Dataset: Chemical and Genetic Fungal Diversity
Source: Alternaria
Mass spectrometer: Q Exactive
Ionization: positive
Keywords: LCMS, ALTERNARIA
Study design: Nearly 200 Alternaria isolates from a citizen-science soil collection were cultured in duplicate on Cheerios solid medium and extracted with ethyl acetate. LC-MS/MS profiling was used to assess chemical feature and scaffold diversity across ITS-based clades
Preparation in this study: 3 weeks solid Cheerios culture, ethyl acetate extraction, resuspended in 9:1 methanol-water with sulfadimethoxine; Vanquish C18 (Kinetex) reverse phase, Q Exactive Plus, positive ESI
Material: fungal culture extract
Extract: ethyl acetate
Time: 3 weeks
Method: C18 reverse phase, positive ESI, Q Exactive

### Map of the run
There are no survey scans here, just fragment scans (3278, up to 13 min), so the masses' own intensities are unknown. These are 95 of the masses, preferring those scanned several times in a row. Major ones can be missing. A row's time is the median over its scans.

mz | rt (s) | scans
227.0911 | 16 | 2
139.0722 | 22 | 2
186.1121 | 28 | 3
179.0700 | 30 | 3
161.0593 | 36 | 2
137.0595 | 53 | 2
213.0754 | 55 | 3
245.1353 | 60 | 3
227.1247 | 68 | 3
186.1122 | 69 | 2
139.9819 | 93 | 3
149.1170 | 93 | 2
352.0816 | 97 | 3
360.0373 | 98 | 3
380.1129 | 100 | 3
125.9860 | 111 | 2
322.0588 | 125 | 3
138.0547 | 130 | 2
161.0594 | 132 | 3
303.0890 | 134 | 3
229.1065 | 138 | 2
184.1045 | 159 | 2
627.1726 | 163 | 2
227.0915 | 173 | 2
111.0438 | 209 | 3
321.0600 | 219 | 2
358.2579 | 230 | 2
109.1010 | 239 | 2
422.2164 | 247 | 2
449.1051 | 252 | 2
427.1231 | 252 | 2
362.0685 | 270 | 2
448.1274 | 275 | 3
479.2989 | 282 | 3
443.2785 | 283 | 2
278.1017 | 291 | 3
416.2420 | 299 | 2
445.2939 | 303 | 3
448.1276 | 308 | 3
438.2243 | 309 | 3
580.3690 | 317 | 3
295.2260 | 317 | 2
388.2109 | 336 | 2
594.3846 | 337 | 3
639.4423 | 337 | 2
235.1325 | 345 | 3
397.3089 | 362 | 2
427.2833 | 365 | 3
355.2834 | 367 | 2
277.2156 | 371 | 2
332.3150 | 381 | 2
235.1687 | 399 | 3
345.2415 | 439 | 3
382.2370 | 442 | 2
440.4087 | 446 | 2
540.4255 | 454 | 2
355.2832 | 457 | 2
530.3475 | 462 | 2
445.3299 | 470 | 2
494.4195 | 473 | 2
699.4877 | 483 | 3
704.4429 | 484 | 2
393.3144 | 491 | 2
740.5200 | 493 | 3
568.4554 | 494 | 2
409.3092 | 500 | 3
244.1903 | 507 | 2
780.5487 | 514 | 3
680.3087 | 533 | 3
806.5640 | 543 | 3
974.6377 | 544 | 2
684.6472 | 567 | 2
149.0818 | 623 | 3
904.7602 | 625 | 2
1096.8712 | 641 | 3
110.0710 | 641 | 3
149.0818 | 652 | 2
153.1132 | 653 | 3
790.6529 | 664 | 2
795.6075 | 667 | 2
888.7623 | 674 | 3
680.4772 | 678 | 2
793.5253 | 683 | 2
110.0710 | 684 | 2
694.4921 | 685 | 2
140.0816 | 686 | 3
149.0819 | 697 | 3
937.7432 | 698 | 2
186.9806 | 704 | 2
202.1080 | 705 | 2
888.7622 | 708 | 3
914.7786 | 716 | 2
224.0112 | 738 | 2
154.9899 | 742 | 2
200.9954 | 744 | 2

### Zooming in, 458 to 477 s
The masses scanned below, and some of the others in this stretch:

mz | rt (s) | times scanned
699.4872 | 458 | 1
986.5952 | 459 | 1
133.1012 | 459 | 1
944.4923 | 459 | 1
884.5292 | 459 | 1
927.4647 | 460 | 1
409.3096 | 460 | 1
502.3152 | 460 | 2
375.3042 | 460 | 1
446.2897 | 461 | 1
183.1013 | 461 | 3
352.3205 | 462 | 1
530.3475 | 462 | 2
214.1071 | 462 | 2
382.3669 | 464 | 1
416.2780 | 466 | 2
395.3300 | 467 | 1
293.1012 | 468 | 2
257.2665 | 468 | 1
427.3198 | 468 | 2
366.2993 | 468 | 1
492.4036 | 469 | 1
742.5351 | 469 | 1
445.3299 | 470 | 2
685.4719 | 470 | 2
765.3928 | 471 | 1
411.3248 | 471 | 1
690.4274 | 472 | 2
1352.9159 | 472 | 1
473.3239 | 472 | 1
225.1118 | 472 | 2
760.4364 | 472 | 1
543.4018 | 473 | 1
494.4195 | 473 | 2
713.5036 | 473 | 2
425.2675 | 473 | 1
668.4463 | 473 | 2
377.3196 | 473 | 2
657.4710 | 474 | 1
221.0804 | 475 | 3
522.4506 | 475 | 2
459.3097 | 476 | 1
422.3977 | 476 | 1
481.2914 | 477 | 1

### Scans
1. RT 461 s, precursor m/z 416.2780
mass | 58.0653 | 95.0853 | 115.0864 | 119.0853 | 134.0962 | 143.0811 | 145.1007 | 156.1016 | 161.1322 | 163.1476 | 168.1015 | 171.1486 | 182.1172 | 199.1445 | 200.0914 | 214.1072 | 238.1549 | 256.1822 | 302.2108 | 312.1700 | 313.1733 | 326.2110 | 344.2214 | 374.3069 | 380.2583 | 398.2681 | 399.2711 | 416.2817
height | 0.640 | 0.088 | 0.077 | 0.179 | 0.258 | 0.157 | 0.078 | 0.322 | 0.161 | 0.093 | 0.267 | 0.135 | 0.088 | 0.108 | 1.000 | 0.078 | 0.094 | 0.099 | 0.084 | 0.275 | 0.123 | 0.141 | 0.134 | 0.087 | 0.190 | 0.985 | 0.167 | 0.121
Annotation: Assigned ions: 398.2681 C25H36NO3+, 200.0914 C9H14NO4+, 58.0653 C3H8N+. Ion C25H38NO4+, likely [M+H]+ of C25H37NO4; structure open. Estimated probability 0.99.
Chance of each structure for C25H37NO4 [M+H]+:
CC1CC(C)C2C(C=CC(C3(C)OC3C)C2C(=O)C2=C(O)C(C(C)C)N(C)C2=O)C1, p=27%
other, p=73%

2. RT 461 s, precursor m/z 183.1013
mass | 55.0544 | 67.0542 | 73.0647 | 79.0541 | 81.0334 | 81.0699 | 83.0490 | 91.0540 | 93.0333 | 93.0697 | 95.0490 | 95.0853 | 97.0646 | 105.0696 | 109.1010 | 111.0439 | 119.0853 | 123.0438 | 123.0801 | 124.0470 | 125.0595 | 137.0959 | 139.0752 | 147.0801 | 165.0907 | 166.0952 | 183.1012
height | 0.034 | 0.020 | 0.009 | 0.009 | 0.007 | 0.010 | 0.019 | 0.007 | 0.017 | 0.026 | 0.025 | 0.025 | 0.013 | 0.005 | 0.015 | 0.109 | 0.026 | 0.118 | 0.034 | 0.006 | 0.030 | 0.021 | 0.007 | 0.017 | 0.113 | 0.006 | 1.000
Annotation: Fragment formulas: 165.0907 C10H13O2+, 123.0438 C7H7O2+, 111.0439 C6H7O2+. The ion is C10H15O3+. Estimated probability 1.00.

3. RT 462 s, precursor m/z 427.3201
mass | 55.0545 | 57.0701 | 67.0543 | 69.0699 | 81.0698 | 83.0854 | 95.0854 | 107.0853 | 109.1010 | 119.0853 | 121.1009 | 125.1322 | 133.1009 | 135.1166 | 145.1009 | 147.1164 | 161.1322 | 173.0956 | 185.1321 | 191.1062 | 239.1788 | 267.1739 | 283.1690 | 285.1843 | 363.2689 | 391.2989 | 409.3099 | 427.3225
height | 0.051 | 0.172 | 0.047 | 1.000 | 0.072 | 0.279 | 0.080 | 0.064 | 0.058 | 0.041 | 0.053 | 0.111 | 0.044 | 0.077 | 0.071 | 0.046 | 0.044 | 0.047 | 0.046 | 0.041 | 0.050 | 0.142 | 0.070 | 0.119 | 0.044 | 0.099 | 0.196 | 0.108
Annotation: The ion is C28H43O3+. Estimated probability 1.00. Class: Steroids and steroid derivatives.

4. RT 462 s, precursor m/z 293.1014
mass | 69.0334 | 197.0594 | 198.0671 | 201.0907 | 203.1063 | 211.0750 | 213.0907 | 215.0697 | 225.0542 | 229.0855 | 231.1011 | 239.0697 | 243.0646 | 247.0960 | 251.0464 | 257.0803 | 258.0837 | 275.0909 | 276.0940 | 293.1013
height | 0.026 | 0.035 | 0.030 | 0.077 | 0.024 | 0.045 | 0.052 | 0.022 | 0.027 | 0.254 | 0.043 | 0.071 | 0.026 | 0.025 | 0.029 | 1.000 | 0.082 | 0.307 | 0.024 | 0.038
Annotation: Fragments: 275.0909 C15H15O5+, 257.0803 C15H13O4+. Level 2: Altenuene | C15H16O6 | [M+H]+ | COc1cc(O)c2c(c1)C1=CC(O)C(O)CC1(C)OC2=O. Belongs to Organoheterocyclic compounds / Benzopyrans.

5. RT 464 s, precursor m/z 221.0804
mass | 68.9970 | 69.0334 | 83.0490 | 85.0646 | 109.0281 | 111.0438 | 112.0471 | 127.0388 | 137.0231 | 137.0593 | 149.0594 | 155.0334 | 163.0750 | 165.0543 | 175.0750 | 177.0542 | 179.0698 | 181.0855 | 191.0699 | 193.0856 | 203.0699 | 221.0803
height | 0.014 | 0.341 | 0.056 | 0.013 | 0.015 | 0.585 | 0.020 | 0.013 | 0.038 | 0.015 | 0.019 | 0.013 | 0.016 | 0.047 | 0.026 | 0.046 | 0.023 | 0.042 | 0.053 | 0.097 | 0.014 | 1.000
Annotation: The ion is C12H13O4+. Estimated probability 0.99.

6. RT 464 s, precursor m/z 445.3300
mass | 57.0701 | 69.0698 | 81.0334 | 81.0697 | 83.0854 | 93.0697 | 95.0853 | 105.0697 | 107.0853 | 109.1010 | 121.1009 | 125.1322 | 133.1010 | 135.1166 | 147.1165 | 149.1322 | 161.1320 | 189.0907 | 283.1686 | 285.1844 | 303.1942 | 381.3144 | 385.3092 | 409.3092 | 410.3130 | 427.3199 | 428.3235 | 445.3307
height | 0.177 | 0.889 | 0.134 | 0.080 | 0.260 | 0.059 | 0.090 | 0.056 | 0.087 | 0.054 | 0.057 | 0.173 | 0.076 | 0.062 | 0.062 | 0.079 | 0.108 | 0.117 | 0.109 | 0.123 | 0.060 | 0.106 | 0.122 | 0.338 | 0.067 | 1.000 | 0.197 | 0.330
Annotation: The ion is C28H45O4+. Estimated probability 1.00.

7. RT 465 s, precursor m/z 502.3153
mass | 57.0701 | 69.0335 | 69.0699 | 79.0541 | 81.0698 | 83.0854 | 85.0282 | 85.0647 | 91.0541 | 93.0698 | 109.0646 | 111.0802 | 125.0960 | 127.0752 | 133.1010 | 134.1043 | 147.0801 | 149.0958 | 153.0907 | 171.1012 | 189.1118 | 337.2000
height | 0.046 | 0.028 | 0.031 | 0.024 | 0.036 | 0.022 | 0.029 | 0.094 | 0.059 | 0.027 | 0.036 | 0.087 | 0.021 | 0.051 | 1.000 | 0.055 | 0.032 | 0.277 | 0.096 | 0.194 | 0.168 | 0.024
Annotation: [M+NH4]+ of C29H40O6; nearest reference CCCc1ccc(C2OC(C(O)CO)C3OC(c4ccc(CCC)cc4)OC(CCC)C3O2)cc1, or a close isomer. Belongs to Benzene and substituted derivatives.

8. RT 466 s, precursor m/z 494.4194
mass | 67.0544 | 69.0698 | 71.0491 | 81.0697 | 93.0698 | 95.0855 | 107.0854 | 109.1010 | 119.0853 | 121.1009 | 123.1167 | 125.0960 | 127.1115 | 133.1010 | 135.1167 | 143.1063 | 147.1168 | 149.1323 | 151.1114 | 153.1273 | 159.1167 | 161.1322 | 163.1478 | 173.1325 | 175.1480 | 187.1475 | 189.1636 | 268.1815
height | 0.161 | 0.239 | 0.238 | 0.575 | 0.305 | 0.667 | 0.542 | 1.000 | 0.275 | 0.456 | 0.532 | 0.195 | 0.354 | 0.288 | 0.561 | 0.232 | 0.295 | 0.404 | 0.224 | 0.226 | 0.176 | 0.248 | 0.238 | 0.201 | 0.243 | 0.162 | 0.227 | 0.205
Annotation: Assigned product ions: 109.1010 C8H13+, 95.0855 C7H11+, 81.0697 C6H9+. The ion is C30H56NO4+. Estimated probability 0.99. Class: Prenol lipids.

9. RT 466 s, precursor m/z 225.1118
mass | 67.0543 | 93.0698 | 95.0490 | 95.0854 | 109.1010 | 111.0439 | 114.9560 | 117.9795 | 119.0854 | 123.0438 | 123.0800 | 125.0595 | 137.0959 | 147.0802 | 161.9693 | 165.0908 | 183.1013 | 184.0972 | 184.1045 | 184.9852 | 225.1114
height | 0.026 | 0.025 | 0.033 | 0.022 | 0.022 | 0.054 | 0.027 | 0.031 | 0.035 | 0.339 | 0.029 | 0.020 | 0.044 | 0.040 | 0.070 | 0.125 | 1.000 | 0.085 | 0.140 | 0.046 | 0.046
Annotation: Ion C12H17O4+, likely [M+H]+ of C12H16O4; structure open. Estimated probability 0.97.

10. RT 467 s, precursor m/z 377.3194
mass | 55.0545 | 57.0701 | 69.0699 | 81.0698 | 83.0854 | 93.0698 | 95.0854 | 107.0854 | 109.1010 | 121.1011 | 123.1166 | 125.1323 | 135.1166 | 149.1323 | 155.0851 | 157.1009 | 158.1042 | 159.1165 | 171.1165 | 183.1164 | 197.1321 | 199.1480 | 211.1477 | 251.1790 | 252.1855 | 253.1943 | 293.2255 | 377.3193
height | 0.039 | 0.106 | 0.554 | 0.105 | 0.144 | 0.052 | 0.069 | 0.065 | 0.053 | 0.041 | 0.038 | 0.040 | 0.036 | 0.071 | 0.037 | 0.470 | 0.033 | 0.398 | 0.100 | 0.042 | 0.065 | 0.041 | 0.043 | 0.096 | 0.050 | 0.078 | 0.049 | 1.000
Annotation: Assigned ions: 159.1165 C12H15+, 157.1009 C12H13+, 83.0854 C6H11+, 81.0698 C6H9+, 69.0699 C5H9+, 57.0701 C4H9+. The ion is C28H41+. Estimated probability 0.99.
Chance of each structure for C28H44O2 [M+H-2H2O]+:
CC1=C(C=CC2=CCCC3(C)C2CCC3C(C)C=CC(C)C(C)C)CC(O)CC1O, p=6%
CC(C)C(C)C=CC(C)C1CCC2C3=C(CCC21C)C1(C)CCC(O)CC1(O)C=C3 (in silico), p=5%
other, p=89%

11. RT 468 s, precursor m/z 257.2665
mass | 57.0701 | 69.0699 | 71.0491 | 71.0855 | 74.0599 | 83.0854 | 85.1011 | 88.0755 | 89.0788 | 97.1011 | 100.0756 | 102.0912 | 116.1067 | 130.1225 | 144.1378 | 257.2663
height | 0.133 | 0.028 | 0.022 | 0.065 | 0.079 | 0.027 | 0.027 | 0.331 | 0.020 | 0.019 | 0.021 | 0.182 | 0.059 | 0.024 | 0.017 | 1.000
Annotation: Best ion formula, uncertain: C16H34NO+. The selected precursor is its M+1 isotope peak. Estimated probability 0.55.

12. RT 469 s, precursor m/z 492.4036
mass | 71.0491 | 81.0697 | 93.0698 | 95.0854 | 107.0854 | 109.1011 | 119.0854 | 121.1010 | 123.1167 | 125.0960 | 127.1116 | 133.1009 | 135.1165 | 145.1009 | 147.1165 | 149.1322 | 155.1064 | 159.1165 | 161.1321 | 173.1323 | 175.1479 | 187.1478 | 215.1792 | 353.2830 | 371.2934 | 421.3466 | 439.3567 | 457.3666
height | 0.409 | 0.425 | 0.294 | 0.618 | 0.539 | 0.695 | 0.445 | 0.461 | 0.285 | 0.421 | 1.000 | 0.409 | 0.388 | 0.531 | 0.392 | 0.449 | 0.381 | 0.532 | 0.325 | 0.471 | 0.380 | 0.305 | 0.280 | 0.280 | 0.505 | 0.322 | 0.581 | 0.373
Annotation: Ion C30H54NO4+, likely [M+NH4]+ of C30H50O4; structure open. Estimated probability 0.93.

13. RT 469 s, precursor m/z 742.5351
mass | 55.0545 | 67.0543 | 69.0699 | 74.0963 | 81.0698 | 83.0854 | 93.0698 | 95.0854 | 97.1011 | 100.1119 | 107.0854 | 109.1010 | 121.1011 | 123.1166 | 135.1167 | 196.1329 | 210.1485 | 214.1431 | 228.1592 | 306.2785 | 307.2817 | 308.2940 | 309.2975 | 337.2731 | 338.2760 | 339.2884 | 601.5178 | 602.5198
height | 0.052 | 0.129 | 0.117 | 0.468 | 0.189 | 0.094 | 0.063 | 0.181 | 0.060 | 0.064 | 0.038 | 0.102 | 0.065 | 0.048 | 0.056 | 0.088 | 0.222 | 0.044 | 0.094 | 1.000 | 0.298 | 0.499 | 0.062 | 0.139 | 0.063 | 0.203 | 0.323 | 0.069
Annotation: phosphatidylethanolamine; PE 36:3; C41H76NO8P; [M+H]+.

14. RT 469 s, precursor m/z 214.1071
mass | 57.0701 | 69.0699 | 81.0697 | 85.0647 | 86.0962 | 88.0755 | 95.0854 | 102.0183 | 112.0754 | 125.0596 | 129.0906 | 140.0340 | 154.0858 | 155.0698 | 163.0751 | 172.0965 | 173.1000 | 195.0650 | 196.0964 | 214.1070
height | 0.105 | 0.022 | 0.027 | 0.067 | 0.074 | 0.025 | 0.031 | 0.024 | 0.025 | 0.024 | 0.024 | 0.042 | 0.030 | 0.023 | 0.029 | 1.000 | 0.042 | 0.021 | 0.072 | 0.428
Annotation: The ion is C10H16NO4+. Estimated probability 1.00.

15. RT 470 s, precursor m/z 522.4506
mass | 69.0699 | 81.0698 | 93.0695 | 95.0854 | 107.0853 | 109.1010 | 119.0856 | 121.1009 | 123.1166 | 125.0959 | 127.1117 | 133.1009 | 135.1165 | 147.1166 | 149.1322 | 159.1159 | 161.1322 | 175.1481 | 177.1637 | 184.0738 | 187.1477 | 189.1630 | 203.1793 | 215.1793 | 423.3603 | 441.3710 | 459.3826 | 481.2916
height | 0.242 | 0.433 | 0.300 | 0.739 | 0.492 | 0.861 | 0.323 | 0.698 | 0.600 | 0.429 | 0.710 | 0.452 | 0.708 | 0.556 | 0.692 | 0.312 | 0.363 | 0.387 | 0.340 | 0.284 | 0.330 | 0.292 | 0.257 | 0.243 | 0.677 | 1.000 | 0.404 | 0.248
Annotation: Best ion formula, uncertain: C32H60NO4+. Estimated probability 0.88.

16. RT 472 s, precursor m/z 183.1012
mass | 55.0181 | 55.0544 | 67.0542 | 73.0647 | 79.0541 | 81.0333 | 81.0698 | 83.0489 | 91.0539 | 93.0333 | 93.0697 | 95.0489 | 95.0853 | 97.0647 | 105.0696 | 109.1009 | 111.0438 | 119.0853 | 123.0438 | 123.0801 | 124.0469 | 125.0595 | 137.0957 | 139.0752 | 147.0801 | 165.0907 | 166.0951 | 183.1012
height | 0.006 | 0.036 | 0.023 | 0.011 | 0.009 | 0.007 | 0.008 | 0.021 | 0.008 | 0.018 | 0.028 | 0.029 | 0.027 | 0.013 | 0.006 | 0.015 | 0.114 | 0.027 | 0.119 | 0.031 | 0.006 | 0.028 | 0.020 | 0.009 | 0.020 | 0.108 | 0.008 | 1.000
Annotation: The ion is C10H15O3+. Estimated probability 1.00.

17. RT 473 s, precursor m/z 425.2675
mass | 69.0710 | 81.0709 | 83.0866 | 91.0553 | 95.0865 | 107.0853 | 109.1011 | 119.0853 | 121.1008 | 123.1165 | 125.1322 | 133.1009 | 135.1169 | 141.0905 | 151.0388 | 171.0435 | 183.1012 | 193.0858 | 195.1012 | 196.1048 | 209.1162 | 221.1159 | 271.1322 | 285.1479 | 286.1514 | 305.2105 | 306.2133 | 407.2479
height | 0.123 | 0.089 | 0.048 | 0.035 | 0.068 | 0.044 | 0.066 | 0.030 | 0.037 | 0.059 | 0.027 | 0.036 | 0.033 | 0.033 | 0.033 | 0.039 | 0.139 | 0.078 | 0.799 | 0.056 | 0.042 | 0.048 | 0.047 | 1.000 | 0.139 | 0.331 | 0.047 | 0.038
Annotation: Best ion formula, uncertain: C27H37O4+. Estimated probability 0.59.

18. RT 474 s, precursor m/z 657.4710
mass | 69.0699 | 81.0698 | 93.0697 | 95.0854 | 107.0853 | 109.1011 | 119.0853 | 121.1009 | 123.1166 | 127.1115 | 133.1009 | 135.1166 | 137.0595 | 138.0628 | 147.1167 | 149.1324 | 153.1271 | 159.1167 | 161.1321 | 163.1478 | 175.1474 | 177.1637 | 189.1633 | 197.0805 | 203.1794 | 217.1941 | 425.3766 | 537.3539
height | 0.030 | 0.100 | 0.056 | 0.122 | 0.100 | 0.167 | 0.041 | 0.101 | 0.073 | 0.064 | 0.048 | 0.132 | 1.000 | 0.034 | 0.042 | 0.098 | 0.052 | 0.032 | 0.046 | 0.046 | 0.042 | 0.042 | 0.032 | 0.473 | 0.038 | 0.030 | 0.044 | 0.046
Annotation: Small ions: 137.0595 C8H9O2+, 135.1166 C10H15+, 121.1009 C9H13+, 109.1011 C8H13+, 95.0854 C7H11+. Formula candidates: C40H65O7+ 0.87. The first would be C40H64O7 as [M+H]+.

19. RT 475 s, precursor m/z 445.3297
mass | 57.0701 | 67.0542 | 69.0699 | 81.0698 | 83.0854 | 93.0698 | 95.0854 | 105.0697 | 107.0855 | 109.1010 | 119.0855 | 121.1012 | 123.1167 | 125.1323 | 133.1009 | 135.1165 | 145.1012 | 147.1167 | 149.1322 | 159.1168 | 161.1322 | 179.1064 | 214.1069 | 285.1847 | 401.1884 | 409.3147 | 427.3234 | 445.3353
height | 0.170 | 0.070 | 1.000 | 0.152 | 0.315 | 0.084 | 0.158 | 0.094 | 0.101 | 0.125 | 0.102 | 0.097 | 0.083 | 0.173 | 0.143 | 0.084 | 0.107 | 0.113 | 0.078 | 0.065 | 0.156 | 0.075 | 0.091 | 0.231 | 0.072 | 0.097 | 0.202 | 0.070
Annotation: Fragments: 285.1847 C19H25O2+, 83.0854 C6H11+, 69.0699 C5H9+, 57.0701 C4H9+. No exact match. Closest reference: Ergosterol peroxide, CC(C)C(C)C=CC(C)C1CCC2C1(C)CCC1C23C=CC2(CC(O)CCC12C)OO3 ([M+H]+ 429.3363), shifted by +15.9949 (+O). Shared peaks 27, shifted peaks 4. Ion C28H45O4+, neutral C28H44O4. The scaffold is a hypothesis.

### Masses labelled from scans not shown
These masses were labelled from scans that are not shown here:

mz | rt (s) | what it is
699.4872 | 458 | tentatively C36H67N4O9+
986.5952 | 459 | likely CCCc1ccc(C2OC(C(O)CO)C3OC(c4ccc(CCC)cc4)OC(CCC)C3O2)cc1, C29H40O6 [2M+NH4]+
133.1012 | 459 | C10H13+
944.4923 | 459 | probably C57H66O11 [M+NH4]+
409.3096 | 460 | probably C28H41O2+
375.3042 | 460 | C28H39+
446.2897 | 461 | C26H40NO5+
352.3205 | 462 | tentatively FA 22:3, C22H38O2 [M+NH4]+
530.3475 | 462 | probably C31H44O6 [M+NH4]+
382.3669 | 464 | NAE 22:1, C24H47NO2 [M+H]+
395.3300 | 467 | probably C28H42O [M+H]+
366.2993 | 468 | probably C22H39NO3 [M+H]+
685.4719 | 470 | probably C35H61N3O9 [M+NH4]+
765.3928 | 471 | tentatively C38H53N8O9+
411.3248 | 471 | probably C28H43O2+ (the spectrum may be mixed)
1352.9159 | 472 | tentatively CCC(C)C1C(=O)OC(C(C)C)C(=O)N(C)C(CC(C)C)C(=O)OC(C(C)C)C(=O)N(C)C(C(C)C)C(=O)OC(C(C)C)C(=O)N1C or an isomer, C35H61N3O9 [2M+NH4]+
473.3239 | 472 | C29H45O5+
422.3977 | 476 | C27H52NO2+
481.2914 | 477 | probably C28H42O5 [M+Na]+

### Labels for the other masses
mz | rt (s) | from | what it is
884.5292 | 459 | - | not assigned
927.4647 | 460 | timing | probably [M+H]+ of the molecule that gives 944.4923 (C57H66O11)
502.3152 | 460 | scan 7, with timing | probably [M+NH4]+ of the molecule that gives 986.5952 (C29H40O6)
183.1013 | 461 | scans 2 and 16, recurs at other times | C10H15O3+ (perhaps background, or a peak's tail)
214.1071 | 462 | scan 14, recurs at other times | C10H16NO4+ (perhaps background, or a peak's tail)
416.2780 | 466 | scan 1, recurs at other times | probably C25H37NO4 [M+H]+ (perhaps background, or a peak's tail)
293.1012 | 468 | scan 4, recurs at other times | putatively Altenuene, C15H16O6 [M+H]+ (perhaps background, or a peak's tail)
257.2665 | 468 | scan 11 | perhaps an isotope peak of C16H34NO+
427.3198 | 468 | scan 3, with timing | probably [M+H-H2O]+ of the molecule that gives 445.3299 (C28H44O4)
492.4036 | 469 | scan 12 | probably C30H50O4 [M+NH4]+
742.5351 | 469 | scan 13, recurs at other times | PE 36:3, C41H76NO8P [M+H]+ (perhaps background, or a peak's tail)
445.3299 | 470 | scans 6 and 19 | probably C28H44O4 [M+H]+
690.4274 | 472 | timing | probably [M+Na]+ of the molecule that gives 685.4719 (C35H61N3O9)
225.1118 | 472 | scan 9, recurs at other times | probably C12H16O4 [M+H]+ (perhaps background, or a peak's tail)
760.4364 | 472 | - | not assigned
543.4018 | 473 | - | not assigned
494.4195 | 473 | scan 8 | C30H56NO4+
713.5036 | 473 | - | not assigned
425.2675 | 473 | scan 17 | tentatively C27H37O4+
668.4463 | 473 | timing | probably [M+H]+ of the molecule that gives 1352.9159 (C35H61N3O9)
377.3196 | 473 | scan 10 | C28H41+
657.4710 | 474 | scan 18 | not assigned
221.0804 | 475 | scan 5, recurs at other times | C12H13O4+ (perhaps background, or a peak's tail)
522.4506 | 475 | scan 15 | tentatively C32H60NO4+
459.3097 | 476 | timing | probably [M+H]+ of the molecule that gives 481.2914 (C28H42O5)

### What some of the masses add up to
- At 459 s, 2 masses probably come from one molecule, likely CCCc1ccc(C2OC(C(O)CO)C3OC(c4ccc(CCC)cc4)OC(CCC)C3O2)cc1 (C29H40O6): 986.5952 [2M+NH4]+ and 502.3152 [M+NH4]+.
- At 459 s, 2 masses probably come from one molecule, C57H66O11: 944.4923 [M+NH4]+ and 927.4647 [M+H]+.
- At 470 s, 2 masses probably come from one molecule, C28H44O4: 445.3299 [M+H]+ and 427.3198 [M+H-H2O]+.
- At 470 s, 2 masses probably come from one molecule, C35H61N3O9: 685.4719 [M+NH4]+ and 690.4274 [M+Na]+.
- At 472 s, 2 masses probably come from one molecule, tentatively CCC(C)C1C(=O)OC(C(C)C)C(=O)N(C)C(CC(C)C)C(=O)OC(C(C)C)C(=O)N(C)C(C(C)C)C(=O)OC(C(C)C)C(=O)N1C or an isomer (C35H61N3O9): 1352.9159 [2M+NH4]+ and 668.4463 [M+H]+.
- At 477 s, 2 masses probably come from one molecule, C28H42O5: 481.2914 [M+Na]+ and 459.3097 [M+H]+.